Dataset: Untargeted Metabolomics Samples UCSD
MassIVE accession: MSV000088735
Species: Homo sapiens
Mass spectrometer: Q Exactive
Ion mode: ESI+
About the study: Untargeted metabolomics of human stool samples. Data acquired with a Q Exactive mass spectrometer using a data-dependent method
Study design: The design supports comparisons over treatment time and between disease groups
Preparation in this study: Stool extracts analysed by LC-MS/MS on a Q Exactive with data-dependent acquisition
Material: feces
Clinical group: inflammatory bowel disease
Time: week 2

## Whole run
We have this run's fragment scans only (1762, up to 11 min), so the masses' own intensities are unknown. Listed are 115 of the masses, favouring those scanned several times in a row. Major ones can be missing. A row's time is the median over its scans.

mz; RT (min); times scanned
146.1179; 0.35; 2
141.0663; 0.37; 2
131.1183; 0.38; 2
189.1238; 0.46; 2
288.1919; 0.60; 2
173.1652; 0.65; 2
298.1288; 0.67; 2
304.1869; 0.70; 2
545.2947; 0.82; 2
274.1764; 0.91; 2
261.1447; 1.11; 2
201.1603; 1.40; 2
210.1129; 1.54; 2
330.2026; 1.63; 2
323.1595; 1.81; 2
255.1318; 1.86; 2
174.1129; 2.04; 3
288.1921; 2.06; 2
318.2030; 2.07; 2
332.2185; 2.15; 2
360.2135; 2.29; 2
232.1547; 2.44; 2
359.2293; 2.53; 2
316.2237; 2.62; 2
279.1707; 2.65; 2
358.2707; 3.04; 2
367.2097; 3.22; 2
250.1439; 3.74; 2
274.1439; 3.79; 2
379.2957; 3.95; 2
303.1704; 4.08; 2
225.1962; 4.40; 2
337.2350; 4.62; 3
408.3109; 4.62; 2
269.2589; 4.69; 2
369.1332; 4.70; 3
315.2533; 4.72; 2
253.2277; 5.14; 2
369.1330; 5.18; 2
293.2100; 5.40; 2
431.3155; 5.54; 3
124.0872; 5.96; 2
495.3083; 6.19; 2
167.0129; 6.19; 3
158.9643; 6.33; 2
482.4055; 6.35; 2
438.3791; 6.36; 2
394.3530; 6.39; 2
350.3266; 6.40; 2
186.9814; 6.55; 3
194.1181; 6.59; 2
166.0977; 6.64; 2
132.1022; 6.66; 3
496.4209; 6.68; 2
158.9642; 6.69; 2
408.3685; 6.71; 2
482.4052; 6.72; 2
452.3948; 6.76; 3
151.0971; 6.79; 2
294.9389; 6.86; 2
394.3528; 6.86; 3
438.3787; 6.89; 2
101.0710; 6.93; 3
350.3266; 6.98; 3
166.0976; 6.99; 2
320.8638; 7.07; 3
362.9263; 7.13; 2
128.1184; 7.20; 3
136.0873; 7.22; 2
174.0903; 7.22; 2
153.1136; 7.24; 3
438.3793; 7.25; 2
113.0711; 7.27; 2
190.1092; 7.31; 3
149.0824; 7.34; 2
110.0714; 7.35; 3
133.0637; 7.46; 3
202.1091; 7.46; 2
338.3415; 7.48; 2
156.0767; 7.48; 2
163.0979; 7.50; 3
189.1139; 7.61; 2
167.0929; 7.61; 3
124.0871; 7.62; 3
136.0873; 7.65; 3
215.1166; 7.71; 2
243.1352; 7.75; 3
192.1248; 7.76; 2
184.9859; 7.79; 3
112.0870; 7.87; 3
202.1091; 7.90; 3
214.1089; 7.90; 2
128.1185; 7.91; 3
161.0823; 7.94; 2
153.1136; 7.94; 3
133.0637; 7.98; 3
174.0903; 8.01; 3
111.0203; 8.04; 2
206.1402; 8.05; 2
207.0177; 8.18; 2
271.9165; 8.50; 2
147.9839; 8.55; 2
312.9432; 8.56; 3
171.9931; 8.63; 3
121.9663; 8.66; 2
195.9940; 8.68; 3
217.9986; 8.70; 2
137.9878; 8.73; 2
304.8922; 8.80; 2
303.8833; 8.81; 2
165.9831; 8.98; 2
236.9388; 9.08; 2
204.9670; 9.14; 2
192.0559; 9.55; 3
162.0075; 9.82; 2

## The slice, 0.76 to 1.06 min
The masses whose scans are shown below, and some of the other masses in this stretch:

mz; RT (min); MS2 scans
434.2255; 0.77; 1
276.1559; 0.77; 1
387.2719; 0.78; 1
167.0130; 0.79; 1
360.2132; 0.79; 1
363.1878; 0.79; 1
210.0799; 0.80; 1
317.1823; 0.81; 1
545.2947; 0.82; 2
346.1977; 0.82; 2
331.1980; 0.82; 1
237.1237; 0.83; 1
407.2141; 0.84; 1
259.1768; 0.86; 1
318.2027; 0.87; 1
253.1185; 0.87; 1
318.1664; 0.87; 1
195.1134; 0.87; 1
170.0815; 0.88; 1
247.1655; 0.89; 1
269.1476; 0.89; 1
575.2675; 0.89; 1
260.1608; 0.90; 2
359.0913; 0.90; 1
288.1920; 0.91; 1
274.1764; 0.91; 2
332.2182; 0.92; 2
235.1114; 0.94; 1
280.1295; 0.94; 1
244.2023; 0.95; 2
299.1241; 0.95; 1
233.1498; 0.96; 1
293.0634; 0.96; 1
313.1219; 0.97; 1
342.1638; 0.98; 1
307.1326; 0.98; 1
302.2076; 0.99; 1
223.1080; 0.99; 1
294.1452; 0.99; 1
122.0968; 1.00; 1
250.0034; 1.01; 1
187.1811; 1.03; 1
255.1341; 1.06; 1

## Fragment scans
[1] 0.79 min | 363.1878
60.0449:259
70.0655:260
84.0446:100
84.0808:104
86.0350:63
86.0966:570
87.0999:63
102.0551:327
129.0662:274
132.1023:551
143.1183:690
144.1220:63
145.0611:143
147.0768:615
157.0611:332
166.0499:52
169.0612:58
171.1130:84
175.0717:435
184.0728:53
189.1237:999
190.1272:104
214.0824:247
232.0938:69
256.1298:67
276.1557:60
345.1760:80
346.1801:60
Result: Ion C14H27N4O7+, likely [M+H]+ of C14H26N4O7; structure open.
Fragment ions:
m/z 60.0449 C2H6NO+
m/z 70.0655 C4H8N+
m/z 84.0446 C4H6NO+
m/z 84.0808 C5H10N+
m/z 86.0966 C5H12N+
m/z 102.0551 C4H8NO2+
m/z 129.0662 C5H9N2O2+
m/z 132.1023 C6H14NO2+
m/z 143.1183 C7H15N2O+
m/z 145.0611 C5H9N2O3+
m/z 147.0768 C5H11N2O3+
m/z 157.0611 C6H9N2O3+
m/z 166.0499 C8H8NO3+
m/z 169.0612 C7H9N2O3+ (C7H18N2O4 lost)
m/z 171.1130 C8H15N2O2+ (C6H12N2O5 lost)
m/z 175.0717 C6H11N2O4+ (C8H16N2O3 lost)
m/z 189.1237 C8H17N2O3+ (C6H10N2O4 lost)
m/z 214.0824 C8H12N3O4+ (C6H15NO3 lost)
m/z 232.0938 C8H14N3O5+ (C6H13NO2 lost)
m/z 256.1298 C11H18N3O4+ (C3H9NO3 lost)
m/z 276.1557 C11H22N3O5+ (C3H5NO2 lost)
Candidates for C14H26N4O7 [M+H]+, with the chance of each:
CC(C)CC(NC(=O)CNC(=O)C(CO)NC(=O)C(N)CO)C(=O)O (in silico): 0.15
not listed: 0.85

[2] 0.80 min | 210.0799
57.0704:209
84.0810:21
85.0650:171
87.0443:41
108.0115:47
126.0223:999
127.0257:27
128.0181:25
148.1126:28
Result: Ion C7H16NO4S+, likely [M+H]+ of C7H15NO4S; structure open.
Fragment ions:
m/z 57.0704 C4H9+ (C3H7NO4S lost)
m/z 85.0650 C5H9O+ (C2H7NO3S lost)
m/z 87.0443 C4H7O2+ (C3H9NO2S lost)
m/z 108.0115 C2H6NO2S+ (C5H10O2 lost)
m/z 126.0223 C2H8NO3S+ (C5H8O lost)

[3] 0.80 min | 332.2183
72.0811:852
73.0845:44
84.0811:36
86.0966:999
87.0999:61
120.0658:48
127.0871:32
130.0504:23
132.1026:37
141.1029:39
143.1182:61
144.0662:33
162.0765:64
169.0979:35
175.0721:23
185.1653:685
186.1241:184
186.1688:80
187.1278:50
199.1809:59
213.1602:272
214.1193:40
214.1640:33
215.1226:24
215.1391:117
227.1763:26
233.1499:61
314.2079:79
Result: Ion C15H30N3O5+, likely [M+H]+ of C15H29N3O5; structure open.
Fragment ions:
m/z 72.0811 C4H10N+
m/z 86.0966 C5H12N+
m/z 120.0658 C4H10NO3+
m/z 143.1182 C7H15N2O+ (C8H15NO4 lost)
m/z 162.0765 C6H12NO4+ (C9H18N2O lost)
m/z 185.1653 C10H21N2O+ (C5H9NO4 lost)
m/z 186.1241 C8H16N3O2+ (C7H14O3 lost)
m/z 199.1809 C11H23N2O+ (C4H7NO4 lost)
m/z 213.1602 C11H21N2O2+ (C4H9NO3 lost)
m/z 214.1193 C9H16N3O3+ (C6H14O2 lost)
m/z 215.1391 C10H19N2O3+ (C5H11NO2 lost)
m/z 233.1499 C10H21N2O4+ (C5H9NO lost)
m/z 314.2079 C15H28N3O4+ (H2O lost)
Candidates for C15H29N3O5 [M+H]+, with the chance of each:
Leu-Val-Thr, CC(C)CC(N)C(=O)NC(C(=O)NC(C(=O)O)C(C)O)C(C)C: 0.09
Ile-Val-Thr, CCC(C)C(N)C(=O)NC(C(=O)NC(C(=O)O)C(C)O)C(C)C: 0.03
not listed: 0.88

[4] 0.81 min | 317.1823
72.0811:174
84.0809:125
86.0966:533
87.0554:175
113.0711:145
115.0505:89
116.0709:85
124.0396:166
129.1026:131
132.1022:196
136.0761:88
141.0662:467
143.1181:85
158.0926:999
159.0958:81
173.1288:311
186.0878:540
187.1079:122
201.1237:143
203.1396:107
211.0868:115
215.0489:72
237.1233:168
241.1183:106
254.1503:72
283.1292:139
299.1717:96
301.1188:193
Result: Ion C13H25N4O5+, likely [M+H]+ of C13H24N4O5; structure open.
Fragment ions:
m/z 72.0811 C4H10N+
m/z 84.0809 C5H10N+
m/z 86.0966 C5H12N+
m/z 87.0554 C3H7N2O+
m/z 113.0711 C5H9N2O+
m/z 115.0505 C4H7N2O2+
m/z 116.0709 C5H10NO2+
m/z 124.0396 C6H6NO2+ (C7H19N3O3 lost)
m/z 129.1026 C6H13N2O+ (C7H12N2O4 lost)
m/z 132.1022 C6H14NO2+ (C7H11N3O3 lost)
m/z 136.0761 C8H10NO+ (C5H15N3O4 lost)
m/z 141.0662 C6H9N2O2+ (C7H16N2O3 lost)
m/z 143.1181 C7H15N2O+ (C6H10N2O4 lost)
m/z 158.0926 C6H12N3O2+ (C7H13NO3 lost)
m/z 173.1288 C8H17N2O2+ (C5H8N2O3 lost)
m/z 186.0878 C7H12N3O3+ (C6H13NO2 lost)
m/z 187.1079 C8H15N2O3+ (C5H10N2O2 lost)
m/z 201.1237 C9H17N2O3+ (C4H8N2O2 lost)
m/z 203.1396 C9H19N2O3+ (C4H6N2O2 lost)
m/z 237.1233 C12H17N2O3+
m/z 241.1183 C11H17N2O4+ (C2H8N2O lost)
m/z 254.1503 C12H20N3O3+ (CH5NO2 lost)
m/z 299.1717 C13H23N4O4+ (H2O lost)
Candidates for C13H24N4O5 [M+H]+, with the chance of each:
Asn-Ala-Ile, CCC(C)C(NC(=O)C(C)NC(=O)C(N)CC(N)=O)C(=O)O: 0.11
Asn-Ala-Leu, CC(C)CC(NC(=O)C(C)NC(=O)C(N)CC(N)=O)C(=O)O: 0.11
not listed: 0.78

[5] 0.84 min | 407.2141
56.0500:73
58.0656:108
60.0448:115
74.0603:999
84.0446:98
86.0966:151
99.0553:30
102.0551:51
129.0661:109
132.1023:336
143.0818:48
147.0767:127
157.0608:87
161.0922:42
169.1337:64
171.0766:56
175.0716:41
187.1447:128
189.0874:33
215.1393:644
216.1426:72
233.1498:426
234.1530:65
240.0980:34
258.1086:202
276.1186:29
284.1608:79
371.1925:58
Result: [M+H]+ of C16H30N4O8; a weak lead is CC(C)CC(NC(=O)C(NC(=O)C(CO)NC(=O)C(N)CO)C(C)O)C(=O)O or something close to it.
Fragment ions:
m/z 56.0500 C3H6N+
m/z 58.0656 C3H8N+
m/z 60.0448 C2H6NO+
m/z 74.0603 C3H8NO+
m/z 84.0446 C4H6NO+
m/z 86.0966 C5H12N+
m/z 102.0551 C4H8NO2+
m/z 129.0661 C5H9N2O2+
m/z 132.1023 C6H14NO2+
m/z 143.0818 C6H11N2O2+
m/z 147.0767 C5H11N2O3+
m/z 157.0608 C6H9N2O3+
m/z 161.0922 C6H13N2O3+
m/z 169.1337 C9H17N2O+
m/z 171.0766 C7H11N2O3+
m/z 175.0716 C6H11N2O4+
m/z 187.1447 C9H19N2O2+
m/z 215.1393 C10H19N2O3+ (C6H12N2O5 lost)
m/z 233.1498 C10H21N2O4+ (C6H10N2O4 lost)
m/z 258.1086 C10H16N3O5+ (C6H15NO3 lost)
m/z 284.1608 C13H22N3O4+ (C3H9NO4 lost)
m/z 371.1925 C16H27N4O6+ (2 H2O lost)
Candidates for C16H30N4O8 [M+H]+, with the chance of each:
CC(C)CC(NC(=O)C(NC(=O)C(CO)NC(=O)C(N)CO)C(C)O)C(=O)O: 0.33
not listed: 0.67

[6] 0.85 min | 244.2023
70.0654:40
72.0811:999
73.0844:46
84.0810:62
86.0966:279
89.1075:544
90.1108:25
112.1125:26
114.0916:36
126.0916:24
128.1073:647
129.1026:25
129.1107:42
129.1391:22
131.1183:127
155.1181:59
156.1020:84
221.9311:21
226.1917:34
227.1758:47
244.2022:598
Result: Ion C12H26N3O2+, likely [M+H]+ of C12H25N3O2; structure open.
Fragment ions:
m/z 72.0811 C4H10N+ (C8H16N2O2 lost)
m/z 84.0810 C5H10N+ (C7H16N2O2 lost)
m/z 86.0966 C5H12N+ (C7H14N2O2 lost)
m/z 89.1075 C4H13N2+ (C8H13NO2 lost)
m/z 128.1073 C7H14NO+ (C5H12N2O lost)
m/z 131.1183 C6H15N2O+ (C6H11NO lost)
m/z 155.1181 C8H15N2O+ (C4H11NO lost)
m/z 156.1020 C8H14NO2+ (C4H12N2 lost)
m/z 227.1758 C12H23N2O2+ (NH3 lost)
m/z 244.2022 C12H26N3O2+ precursor
Candidates for C12H25N3O2 [M+H]+, with the chance of each:
CC(=O)NC(CC(C)C)C(=O)NCCCCN (in silico): 0.12
CCC(C)C(NC(C)=O)C(=O)NCCCCN (in silico): 0.06
not listed: 0.82

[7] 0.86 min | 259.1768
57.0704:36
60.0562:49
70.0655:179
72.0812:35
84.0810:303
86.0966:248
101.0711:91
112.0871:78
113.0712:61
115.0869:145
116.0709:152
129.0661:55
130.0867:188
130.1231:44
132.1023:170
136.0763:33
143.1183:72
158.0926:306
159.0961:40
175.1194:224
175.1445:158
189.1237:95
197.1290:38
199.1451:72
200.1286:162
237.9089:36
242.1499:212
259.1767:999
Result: [M+H]+ of C11H22N4O3; a weak lead is Arg-C5:0, CCCCC(=O)NC(CCCNC(=N)N)C(=O)O or something close to it. The candidate was generated in silico.
Fragment ions:
m/z 57.0704 C4H9+
m/z 70.0655 C4H8N+ (C7H15N3O3 lost)
m/z 72.0812 C4H10N+ (C7H13N3O3 lost)
m/z 84.0810 C5H10N+ (C6H13N3O3 lost)
m/z 86.0966 C5H12N+ (C6H11N3O3 lost)
m/z 101.0711 C4H9N2O+ (C7H14N2O2 lost)
m/z 112.0871 C5H10N3+ (C6H13NO3 lost)
m/z 113.0712 C5H9N2O+ (C6H14N2O2 lost)
m/z 115.0869 C5H11N2O+ (C6H12N2O2 lost)
m/z 116.0709 C5H10NO2+ (C6H13N3O lost)
m/z 129.0661 C5H9N2O2+ (C6H14N2O lost)
m/z 130.0867 C6H12NO2+ (C5H11N3O lost)
m/z 130.1231 C7H16NO+ (C4H7N3O2 lost)
m/z 132.1023 C6H14NO2+ (C5H9N3O lost)
m/z 136.0763 C8H10NO+
m/z 143.1183 C7H15N2O+ (C4H8N2O2 lost)
m/z 158.0926 C6H12N3O2+ (C5H11NO lost)
m/z 175.1194 C6H15N4O2+ (C5H8O lost)
m/z 175.1445 C8H19N2O2+ (C3H4N2O lost)
m/z 189.1237 C8H17N2O3+ (C3H6N2 lost)
m/z 197.1290 C10H17N2O2+ (CH6N2O lost)
m/z 199.1451 C10H19N2O2+ (CH4N2O lost)
m/z 200.1286 C10H18NO3+ (CH5N3 lost)
m/z 242.1499 C11H20N3O3+ (NH3 lost)
m/z 259.1767 C11H23N4O3+ precursor

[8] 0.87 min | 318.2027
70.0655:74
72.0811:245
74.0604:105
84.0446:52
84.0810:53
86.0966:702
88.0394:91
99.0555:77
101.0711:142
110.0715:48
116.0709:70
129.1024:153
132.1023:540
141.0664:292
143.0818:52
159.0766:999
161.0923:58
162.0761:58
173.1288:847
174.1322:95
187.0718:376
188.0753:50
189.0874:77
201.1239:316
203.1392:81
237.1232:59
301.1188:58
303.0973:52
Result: Ion C14H28N3O5+, likely [M+H]+ of C14H27N3O5; structure open.
Fragment ions:
m/z 70.0655 C4H8N+
m/z 72.0811 C4H10N+
m/z 74.0604 C3H8NO+
m/z 84.0446 C4H6NO+
m/z 84.0810 C5H10N+
m/z 86.0966 C5H12N+
m/z 88.0394 C3H6NO2+
m/z 99.0555 C4H7N2O+
m/z 101.0711 C4H9N2O+
m/z 110.0715 C5H8N3+
m/z 116.0709 C5H10NO2+
m/z 129.1024 C6H13N2O+ (C8H15NO4 lost)
m/z 132.1023 C6H14NO2+ (C8H14N2O3 lost)
m/z 141.0664 C6H9N2O2+ (C8H19NO3 lost)
m/z 143.0818 C6H11N2O2+ (C8H17NO3 lost)
m/z 159.0766 C6H11N2O3+ (C8H17NO2 lost)
m/z 161.0923 C6H13N2O3+ (C8H15NO2 lost)
m/z 162.0761 C6H12NO4+ (C8H16N2O lost)
m/z 173.1288 C8H17N2O2+ (C6H11NO3 lost)
m/z 187.0718 C7H11N2O4+ (C7H17NO lost)
m/z 189.0874 C7H13N2O4+ (C7H15NO lost)
m/z 201.1239 C9H17N2O3+ (C5H11NO2 lost)
m/z 203.1392 C9H19N2O3+ (C5H9NO2 lost)
m/z 237.1232 C12H17N2O3+
Candidates for C14H27N3O5 [M+H]+, with the chance of each:
Thr-Val-Val, CC(C)C(NC(=O)C(NC(=O)C(N)C(C)O)C(C)C)C(=O)O: 0.15
Ser-Leu-Val, CC(C)CC(NC(=O)C(N)CO)C(=O)NC(C(=O)O)C(C)C: 0.03
not listed: 0.82

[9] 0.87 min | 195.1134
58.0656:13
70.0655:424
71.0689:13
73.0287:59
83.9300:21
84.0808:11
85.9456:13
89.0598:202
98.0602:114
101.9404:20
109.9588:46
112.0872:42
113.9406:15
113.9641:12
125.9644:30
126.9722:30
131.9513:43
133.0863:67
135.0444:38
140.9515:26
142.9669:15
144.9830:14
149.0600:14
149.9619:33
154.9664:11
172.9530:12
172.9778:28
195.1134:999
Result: Ion C10H15N2O2+, likely [M+H]+ of C10H14N2O2; structure open.
Fragment ions:
m/z 70.0655 C4H8N+ (C6H7NO2 lost)
m/z 73.0287 C3H5O2+ (C7H10N2 lost)
m/z 98.0602 C5H8NO+ (C5H7NO lost)
m/z 135.0444 C8H7O2+ (C2H8N2 lost)
m/z 195.1134 C10H15N2O2+ precursor
Candidates for C10H14N2O2 [M+H]+, with the chance of each:
O=C1C2CCCN2C(=O)C2CCCN12: 0.50
C=CCC1NC(=O)C2CCCN2C1=O: 0.04
O=C1NC2(CCC2)C(=O)N2CCCC12: 0.03
not listed: 0.43

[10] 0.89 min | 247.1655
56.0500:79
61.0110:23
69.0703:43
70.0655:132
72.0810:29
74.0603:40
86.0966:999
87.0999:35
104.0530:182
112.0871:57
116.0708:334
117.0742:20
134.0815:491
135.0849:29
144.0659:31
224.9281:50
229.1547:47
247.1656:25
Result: Ion C11H23N2O4+, likely [M+H]+ of C11H22N2O4; structure open.
Fragment ions:
m/z 56.0500 C3H6N+ (C8H17NO4 lost)
m/z 69.0703 C5H9+ (C6H14N2O4 lost)
m/z 70.0655 C4H8N+ (C7H15NO4 lost)
m/z 86.0966 C5H12N+ (C6H11NO4 lost)
m/z 116.0708 C5H10NO2+ (C6H13NO2 lost)
m/z 134.0815 C5H12NO3+ (C6H11NO lost)
m/z 229.1547 C11H21N2O3+ (H2O lost)
m/z 247.1656 C11H23N2O4+ precursor

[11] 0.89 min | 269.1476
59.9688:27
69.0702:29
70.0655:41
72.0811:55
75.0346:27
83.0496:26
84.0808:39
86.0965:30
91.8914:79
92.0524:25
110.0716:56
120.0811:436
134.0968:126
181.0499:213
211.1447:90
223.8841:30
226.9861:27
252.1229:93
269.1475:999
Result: Appears at about the same time as scan 10, and together they fit one molecule, C11H22N2O4, as [M+H]+ there and [M+Na]+ here. That would make the ion C11H22N2NaO4+.
Fragment ions:
m/z 69.0702 C5H9+
m/z 70.0655 C4H8N+ (C7H14NNaO4 lost)
m/z 72.0811 C4H10N+ (C7H12NNaO4 lost)
m/z 83.0496 C5H7O+ (C6H15N2NaO3 lost)
m/z 84.0808 C5H10N+ (C6H12NNaO4 lost)
m/z 86.0965 C5H12N+ (C6H10NNaO4 lost)
m/z 120.0811 C8H10N+
m/z 134.0968 C9H12N+
m/z 211.1447 C11H19N2O2+
m/z 269.1475 C11H22N2NaO4+ precursor

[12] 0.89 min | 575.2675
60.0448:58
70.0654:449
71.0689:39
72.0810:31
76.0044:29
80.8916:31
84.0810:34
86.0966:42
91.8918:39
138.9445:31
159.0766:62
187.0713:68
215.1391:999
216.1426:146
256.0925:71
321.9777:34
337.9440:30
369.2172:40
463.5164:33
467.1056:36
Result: Fragments with one fitting formula: 159.0766 C6H11N2O3+, 70.0654 C4H8N+, 60.0448 C2H6NO+. No formula scored well. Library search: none.

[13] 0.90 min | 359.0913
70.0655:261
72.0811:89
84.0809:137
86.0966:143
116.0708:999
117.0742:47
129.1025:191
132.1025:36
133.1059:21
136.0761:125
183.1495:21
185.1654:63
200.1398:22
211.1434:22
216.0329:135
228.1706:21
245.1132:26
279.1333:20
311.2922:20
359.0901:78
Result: Ion C14H19N2O7S+, likely [M+H]+ of C14H18N2O7S; structure open. Class: Carboxylic acids and derivatives.
Fragment ions:
m/z 70.0655 C4H8N+
m/z 72.0811 C4H10N+
m/z 84.0809 C5H10N+
m/z 86.0966 C5H12N+
m/z 116.0708 C5H10NO2+
m/z 129.1025 C6H13N2O+
m/z 136.0761 C8H10NO+
m/z 216.0329 C8H10NO4S+ (C6H9NO3 lost)
m/z 359.0901 C14H19N2O7S+ precursor
Candidates for C14H18N2O7S [M+H]+, with the chance of each:
NC(Cc1ccc(OS(=O)(=O)O)cc1)C(=O)N1CCCC1C(=O)O (in silico): 0.21
not listed: 0.79

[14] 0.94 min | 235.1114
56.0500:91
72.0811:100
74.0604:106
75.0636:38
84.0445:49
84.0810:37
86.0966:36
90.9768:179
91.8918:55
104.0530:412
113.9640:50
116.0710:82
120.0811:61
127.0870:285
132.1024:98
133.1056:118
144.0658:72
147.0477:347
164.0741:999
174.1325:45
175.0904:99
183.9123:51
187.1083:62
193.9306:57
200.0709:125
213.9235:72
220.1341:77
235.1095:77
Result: Ion C9H19N2O3S+, likely [M+H]+ of C9H18N2O3S; structure open.
Fragment ions:
m/z 56.0500 C3H6N+ (C6H13NO3S lost)
m/z 72.0811 C4H10N+ (C5H9NO3S lost)
m/z 74.0604 C3H8NO+ (C6H11NO2S lost)
m/z 84.0445 C4H6NO+ (C5H13NO2S lost)
m/z 104.0530 C4H10NS+ (C5H9NO3 lost)
m/z 113.9640 C3NO2S+
m/z 116.0710 C5H10NO2+ (C4H9NOS lost)
m/z 120.0811 C8H10N+
m/z 127.0870 C6H11N2O+ (C3H8O2S lost)
m/z 132.1024 C6H14NO2+ (C3H5NOS lost)
m/z 133.1056 C7H17S+ (C2H2N2O3 lost)
m/z 144.0658 C6H10NO3+ (C3H9NS lost)
m/z 147.0477 C6H11O2S+ (C3H8N2O lost)
m/z 164.0741 C6H14NO2S+ (C3H5NO lost)
m/z 175.0904 C7H15N2OS+ (C2H4O2 lost)
m/z 187.1083 C8H15N2O3+ (CH4S lost)
m/z 235.1095 C9H19N2O3S+ precursor
Candidates for C9H18N2O3S [M+H]+, with the chance of each:
COC(=O)C(CCSC)NC(=O)C(C)N (in silico): 0.12
not listed: 0.88

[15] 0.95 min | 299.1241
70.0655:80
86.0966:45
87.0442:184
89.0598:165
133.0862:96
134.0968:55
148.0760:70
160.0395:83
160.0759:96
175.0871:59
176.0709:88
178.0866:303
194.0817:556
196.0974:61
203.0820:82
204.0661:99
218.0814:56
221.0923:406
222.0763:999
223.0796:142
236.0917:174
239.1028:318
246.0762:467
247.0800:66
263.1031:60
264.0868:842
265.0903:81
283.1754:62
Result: Ion formula probably C13H19N2O6+.
Fragment ions:
m/z 70.0655 C4H8N+
m/z 86.0966 C5H12N+
m/z 87.0442 C4H7O2+
m/z 89.0598 C4H9O2+
m/z 133.0862 C6H13O3+ (C7H6N2O3 lost)
m/z 134.0968 C9H12N+ (C4H7NO6 lost)
m/z 148.0760 C9H10NO+ (C4H9NO5 lost)
m/z 160.0395 C9H6NO2+
m/z 160.0759 C10H10NO+ (C3H9NO5 lost)
m/z 175.0871 C10H11N2O+ (C3H8O5 lost)
m/z 176.0709 C10H10NO2+ (C3H9NO4 lost)
m/z 178.0866 C10H12NO2+ (C3H7NO4 lost)
m/z 194.0817 C10H12NO3+ (C3H7NO3 lost)
m/z 196.0974 C10H14NO3+ (C3H5NO3 lost)
m/z 203.0820 C11H11N2O2+
m/z 204.0661 C11H10NO3+
m/z 218.0814 C12H12NO3+
m/z 221.0923 C11H13N2O3+ (C2H6O3 lost)
m/z 222.0763 C11H12NO4+ (C2H7NO2 lost)
m/z 236.0917 C12H14NO4+ (CH5NO2 lost)
m/z 239.1028 C11H15N2O4+ (C2H4O2 lost)
m/z 246.0762 C13H12NO4+ (2 H2O + NH3 lost)
m/z 263.1031 C13H15N2O4+ (2 H2O lost)
m/z 264.0868 C13H14NO5+ (H2O + NH3 lost)
Candidates for C13H15NO6 [M+NH4]+, with the chance of each:
O=C(O)CCc1cc(O)c2n(c1=O)C(C(=O)O)CCC2: 0.16
not listed: 0.84

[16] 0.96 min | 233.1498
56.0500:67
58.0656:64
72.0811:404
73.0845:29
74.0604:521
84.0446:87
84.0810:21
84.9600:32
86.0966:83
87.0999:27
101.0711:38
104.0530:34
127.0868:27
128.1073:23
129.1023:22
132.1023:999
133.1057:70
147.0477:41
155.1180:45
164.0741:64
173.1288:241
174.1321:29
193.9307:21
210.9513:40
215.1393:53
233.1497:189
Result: Ion C10H21N2O4+, likely [M+H]+ of C10H20N2O4; structure open. Class: Carboxylic acids and derivatives.
Fragment ions:
m/z 56.0500 C3H6N+ (C7H15NO4 lost)
m/z 58.0656 C3H8N+ (C7H13NO4 lost)
m/z 72.0811 C4H10N+ (C6H11NO4 lost)
m/z 74.0604 C3H8NO+ (C7H13NO3 lost)
m/z 84.0446 C4H6NO+ (C6H15NO3 lost)
m/z 86.0966 C5H12N+ (C5H9NO4 lost)
m/z 132.1023 C6H14NO2+ (C4H7NO2 lost)
m/z 155.1180 C8H15N2O+ (C2H6O3 lost)
m/z 173.1288 C8H17N2O2+ (C2H4O2 lost)
m/z 215.1393 C10H19N2O3+ (H2O lost)
m/z 233.1497 C10H21N2O4+ precursor
Candidates for C10H20N2O4 [M+H]+, with the chance of each:
COC(=O)C(NC(=O)C(N)C(C)O)C(C)C (in silico): 0.23
not listed: 0.77

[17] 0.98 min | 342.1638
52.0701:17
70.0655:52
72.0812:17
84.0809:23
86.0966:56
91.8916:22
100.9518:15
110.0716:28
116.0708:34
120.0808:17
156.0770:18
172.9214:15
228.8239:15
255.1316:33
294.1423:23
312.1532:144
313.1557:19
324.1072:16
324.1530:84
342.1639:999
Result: Ion C13H25N3NaO6+, likely [M+Na]+ of C13H25N3O6; structure open.
Fragment ions:
m/z 70.0655 C4H8N+
m/z 72.0812 C4H10N+
m/z 84.0809 C5H10N+
m/z 86.0966 C5H12N+
m/z 110.0716 C5H8N3+
m/z 116.0708 C5H10NO2+
m/z 120.0808 C8H10N+
m/z 156.0770 C6H10N3O2+ (C7H15NaO4 lost)
m/z 255.1316 C10H20N2NaO4+ (C3H5NO2 lost)
m/z 294.1423 C12H21N3NaO4+ (CH4O2 lost)
m/z 312.1532 C12H23N3NaO5+ (CH2O lost)
m/z 324.1530 C13H23N3NaO5+ (H2O lost)
m/z 342.1639 C13H25N3NaO6+ precursor

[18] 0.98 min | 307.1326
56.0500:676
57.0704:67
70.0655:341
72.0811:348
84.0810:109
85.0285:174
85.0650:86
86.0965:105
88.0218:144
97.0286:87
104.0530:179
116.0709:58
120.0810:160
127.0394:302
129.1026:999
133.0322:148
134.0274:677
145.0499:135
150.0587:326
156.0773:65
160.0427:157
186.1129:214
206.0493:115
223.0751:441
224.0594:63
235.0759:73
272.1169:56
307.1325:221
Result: C12H22N2O5S, [M+H]+: CCCCC(=O)NC(CCSCC(N)C(=O)O)C(=O)O or an isomer (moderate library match).
Fragment ions:
m/z 56.0500 C3H6N+
m/z 57.0704 C4H9+
m/z 70.0655 C4H8N+
m/z 72.0811 C4H10N+
m/z 84.0810 C5H10N+
m/z 85.0650 C5H9O+
m/z 86.0965 C5H12N+
m/z 88.0218 C3H6NS+
m/z 104.0530 C4H10NS+
m/z 116.0709 C5H10NO2+ (C7H13NO3S lost)
m/z 120.0810 C8H10N+
m/z 127.0394 C6H7O3+ (C6H16N2O2S lost)
m/z 129.1026 C6H13N2O+ (C6H10O4S lost)
m/z 134.0274 C4H8NO2S+ (C8H15NO3 lost)
m/z 150.0587 C5H12NO2S+ (C7H11NO3 lost)
m/z 160.0427 C6H10NO2S+ (C6H13NO3 lost)
m/z 186.1129 C9H16NO3+ (C3H7NO2S lost)
m/z 223.0751 C7H15N2O4S+ (C5H8O lost)
m/z 307.1325 C12H23N2O5S+ precursor

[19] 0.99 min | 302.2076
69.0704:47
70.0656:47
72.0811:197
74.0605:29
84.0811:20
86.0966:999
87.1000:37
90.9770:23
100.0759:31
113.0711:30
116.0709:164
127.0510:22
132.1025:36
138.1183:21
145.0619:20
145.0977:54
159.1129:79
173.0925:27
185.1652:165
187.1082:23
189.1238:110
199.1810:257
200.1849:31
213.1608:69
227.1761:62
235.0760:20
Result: Ion C14H28N3O4+, likely [M+H]+ of C14H27N3O4; structure open.
Fragment ions:
m/z 69.0704 C5H9+
m/z 70.0656 C4H8N+
m/z 72.0811 C4H10N+
m/z 86.0966 C5H12N+
m/z 116.0709 C5H10NO2+ (C9H18N2O2 lost)
m/z 145.0977 C6H13N2O2+ (C8H15NO2 lost)
m/z 159.1129 C7H15N2O2+ (C7H13NO2 lost)
m/z 185.1652 C10H21N2O+ (C4H7NO3 lost)
m/z 189.1238 C8H17N2O3+ (C6H11NO lost)
m/z 199.1810 C11H23N2O+ (C3H5NO3 lost)
m/z 213.1608 C11H21N2O2+ (C3H7NO2 lost)
m/z 227.1761 C12H23N2O2+ (C2H5NO2 lost)

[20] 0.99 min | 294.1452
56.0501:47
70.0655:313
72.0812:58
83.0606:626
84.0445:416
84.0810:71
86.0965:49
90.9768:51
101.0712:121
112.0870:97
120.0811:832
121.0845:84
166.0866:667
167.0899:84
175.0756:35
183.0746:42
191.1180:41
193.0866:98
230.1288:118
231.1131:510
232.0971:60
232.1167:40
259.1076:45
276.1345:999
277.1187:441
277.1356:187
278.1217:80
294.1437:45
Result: Ion formula C14H20N3O4+; adduct and structure open.
Fragment ions:
m/z 56.0501 C3H6N+
m/z 70.0655 C4H8N+
m/z 72.0812 C4H10N+
m/z 83.0606 C4H7N2+
m/z 84.0445 C4H6NO+
m/z 84.0810 C5H10N+
m/z 86.0965 C5H12N+
m/z 101.0712 C4H9N2O+ (C10H11NO3 lost)
m/z 112.0870 C5H10N3+ (C9H10O4 lost)
m/z 120.0811 C8H10N+ (C6H10N2O4 lost)
m/z 166.0866 C9H12NO2+ (C5H8N2O2 lost)
m/z 191.1180 C11H15N2O+ (C3H5NO3 lost)
m/z 193.0866 C11H13O3+ (C3H7N3O lost)
m/z 230.1288 C13H16N3O+ (CH2O2 + H2O lost)
m/z 231.1131 C13H15N2O2+ (CH5NO2 lost)
m/z 232.0971 C13H14NO3+ (CH6N2O lost)
m/z 259.1076 C14H15N2O3+ (H2O + NH3 lost)
m/z 276.1345 C14H18N3O3+ (H2O lost)
m/z 277.1187 C14H17N2O4+ (NH3 lost)
m/z 294.1437 C14H20N3O4+ precursor

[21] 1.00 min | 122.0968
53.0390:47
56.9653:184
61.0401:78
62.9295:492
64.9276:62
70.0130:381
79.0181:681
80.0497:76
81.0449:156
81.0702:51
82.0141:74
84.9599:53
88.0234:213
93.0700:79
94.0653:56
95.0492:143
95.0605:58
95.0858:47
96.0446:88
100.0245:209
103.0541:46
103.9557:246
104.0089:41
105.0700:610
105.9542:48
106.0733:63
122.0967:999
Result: Ion formula C8H12N+; adduct and structure open. This scan alone may not settle the call.

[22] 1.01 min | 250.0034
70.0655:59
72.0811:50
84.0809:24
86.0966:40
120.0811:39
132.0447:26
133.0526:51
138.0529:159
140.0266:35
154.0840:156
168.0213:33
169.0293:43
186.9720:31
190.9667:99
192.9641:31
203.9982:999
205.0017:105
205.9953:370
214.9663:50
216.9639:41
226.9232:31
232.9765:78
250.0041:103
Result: Losses from the precursor: CH2O2 to 203.9982. No formula scored well. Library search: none.

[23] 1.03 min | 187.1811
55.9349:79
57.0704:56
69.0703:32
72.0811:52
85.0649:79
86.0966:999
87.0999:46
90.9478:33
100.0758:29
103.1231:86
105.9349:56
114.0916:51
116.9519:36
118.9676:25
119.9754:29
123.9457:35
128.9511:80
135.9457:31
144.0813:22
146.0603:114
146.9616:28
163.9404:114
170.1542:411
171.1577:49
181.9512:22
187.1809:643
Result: Ion C10H23N2O+, likely [M+H]+ of C10H22N2O; structure open.
Fragment ions:
m/z 57.0704 C4H9+ (C6H14N2O lost)
m/z 72.0811 C4H10N+ (C6H13NO lost)
m/z 85.0649 C5H9O+ (C5H14N2 lost)
m/z 86.0966 C5H12N+ (C5H11NO lost)
m/z 103.1231 C5H15N2+ (C5H8O lost)
m/z 114.0916 C6H12NO+ (C4H11N lost)
m/z 170.1542 C10H20NO+ (NH3 lost)
m/z 187.1809 C10H23N2O+ precursor
Candidates for C10H22N2O [M+H]+, with the chance of each:
C5:0 Cadaverine, CCCCC(=O)NCCCCCN (in silico): 0.06
N-(5-aminopentyl)-3-methylbutanamide, CC(C)CC(=O)NCCCCCN (in silico): 0.05
not listed: 0.89

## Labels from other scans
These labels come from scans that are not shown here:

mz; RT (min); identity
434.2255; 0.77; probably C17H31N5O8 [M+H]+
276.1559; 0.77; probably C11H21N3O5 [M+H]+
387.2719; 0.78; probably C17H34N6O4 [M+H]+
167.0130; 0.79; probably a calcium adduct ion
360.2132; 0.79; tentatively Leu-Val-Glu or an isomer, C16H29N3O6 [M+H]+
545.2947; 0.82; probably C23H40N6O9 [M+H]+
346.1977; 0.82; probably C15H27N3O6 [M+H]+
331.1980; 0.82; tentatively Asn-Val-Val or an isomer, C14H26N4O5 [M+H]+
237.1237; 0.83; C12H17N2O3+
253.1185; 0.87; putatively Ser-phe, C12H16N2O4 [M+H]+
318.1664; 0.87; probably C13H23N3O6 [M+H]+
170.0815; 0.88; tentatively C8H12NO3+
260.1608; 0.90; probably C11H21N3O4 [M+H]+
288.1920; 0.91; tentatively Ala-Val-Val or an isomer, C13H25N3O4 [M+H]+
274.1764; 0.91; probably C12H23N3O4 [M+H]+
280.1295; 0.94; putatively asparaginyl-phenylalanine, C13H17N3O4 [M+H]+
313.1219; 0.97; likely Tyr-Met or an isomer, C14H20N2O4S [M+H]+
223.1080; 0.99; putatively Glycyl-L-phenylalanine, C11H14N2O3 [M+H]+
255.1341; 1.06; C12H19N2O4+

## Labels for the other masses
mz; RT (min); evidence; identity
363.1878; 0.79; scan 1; probably C14H26N4O7 [M+H]+
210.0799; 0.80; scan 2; probably C7H15NO4S [M+H]+
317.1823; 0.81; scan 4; probably C13H24N4O5 [M+H]+
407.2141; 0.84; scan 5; tentatively CC(C)CC(NC(=O)C(NC(=O)C(CO)NC(=O)C(N)CO)C(C)O)C(=O)O or an isomer, C16H30N4O8 [M+H]+
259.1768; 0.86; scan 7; tentatively Arg-C5:0 or an isomer, C11H22N4O3 [M+H]+
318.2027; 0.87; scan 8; probably C14H27N3O5 [M+H]+
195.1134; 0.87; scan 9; probably C10H14N2O2 [M+H]+
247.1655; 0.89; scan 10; probably C11H22N2O4 [M+H]+
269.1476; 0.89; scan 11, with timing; probably [M+Na]+ of the molecule that gives 247.1655 (C11H22N2O4)
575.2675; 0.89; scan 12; unknown
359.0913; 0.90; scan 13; probably C14H18N2O7S [M+H]+
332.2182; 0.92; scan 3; probably C15H29N3O5 [M+H]+
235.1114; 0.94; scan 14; probably C9H18N2O3S [M+H]+
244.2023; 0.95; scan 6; probably C12H25N3O2 [M+H]+
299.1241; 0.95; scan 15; tentatively C13H19N2O6+
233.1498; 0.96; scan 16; probably C10H20N2O4 [M+H]+
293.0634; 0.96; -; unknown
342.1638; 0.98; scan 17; probably C13H25N3O6 [M+Na]+
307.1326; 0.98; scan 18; tentatively CCCCC(=O)NC(CCSCC(N)C(=O)O)C(=O)O or an isomer, C12H22N2O5S [M+H]+
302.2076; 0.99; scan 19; probably C14H27N3O4 [M+H]+
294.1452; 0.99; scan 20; C14H20N3O4+
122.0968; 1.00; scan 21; probably C8H12N+
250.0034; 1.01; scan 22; unknown
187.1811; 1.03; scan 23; probably C10H22N2O [M+H]+

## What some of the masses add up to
- At 0.89 min, 2 masses probably come from one molecule, C11H22N2O4: 247.1655 [M+H]+ and 269.1476 [M+Na]+.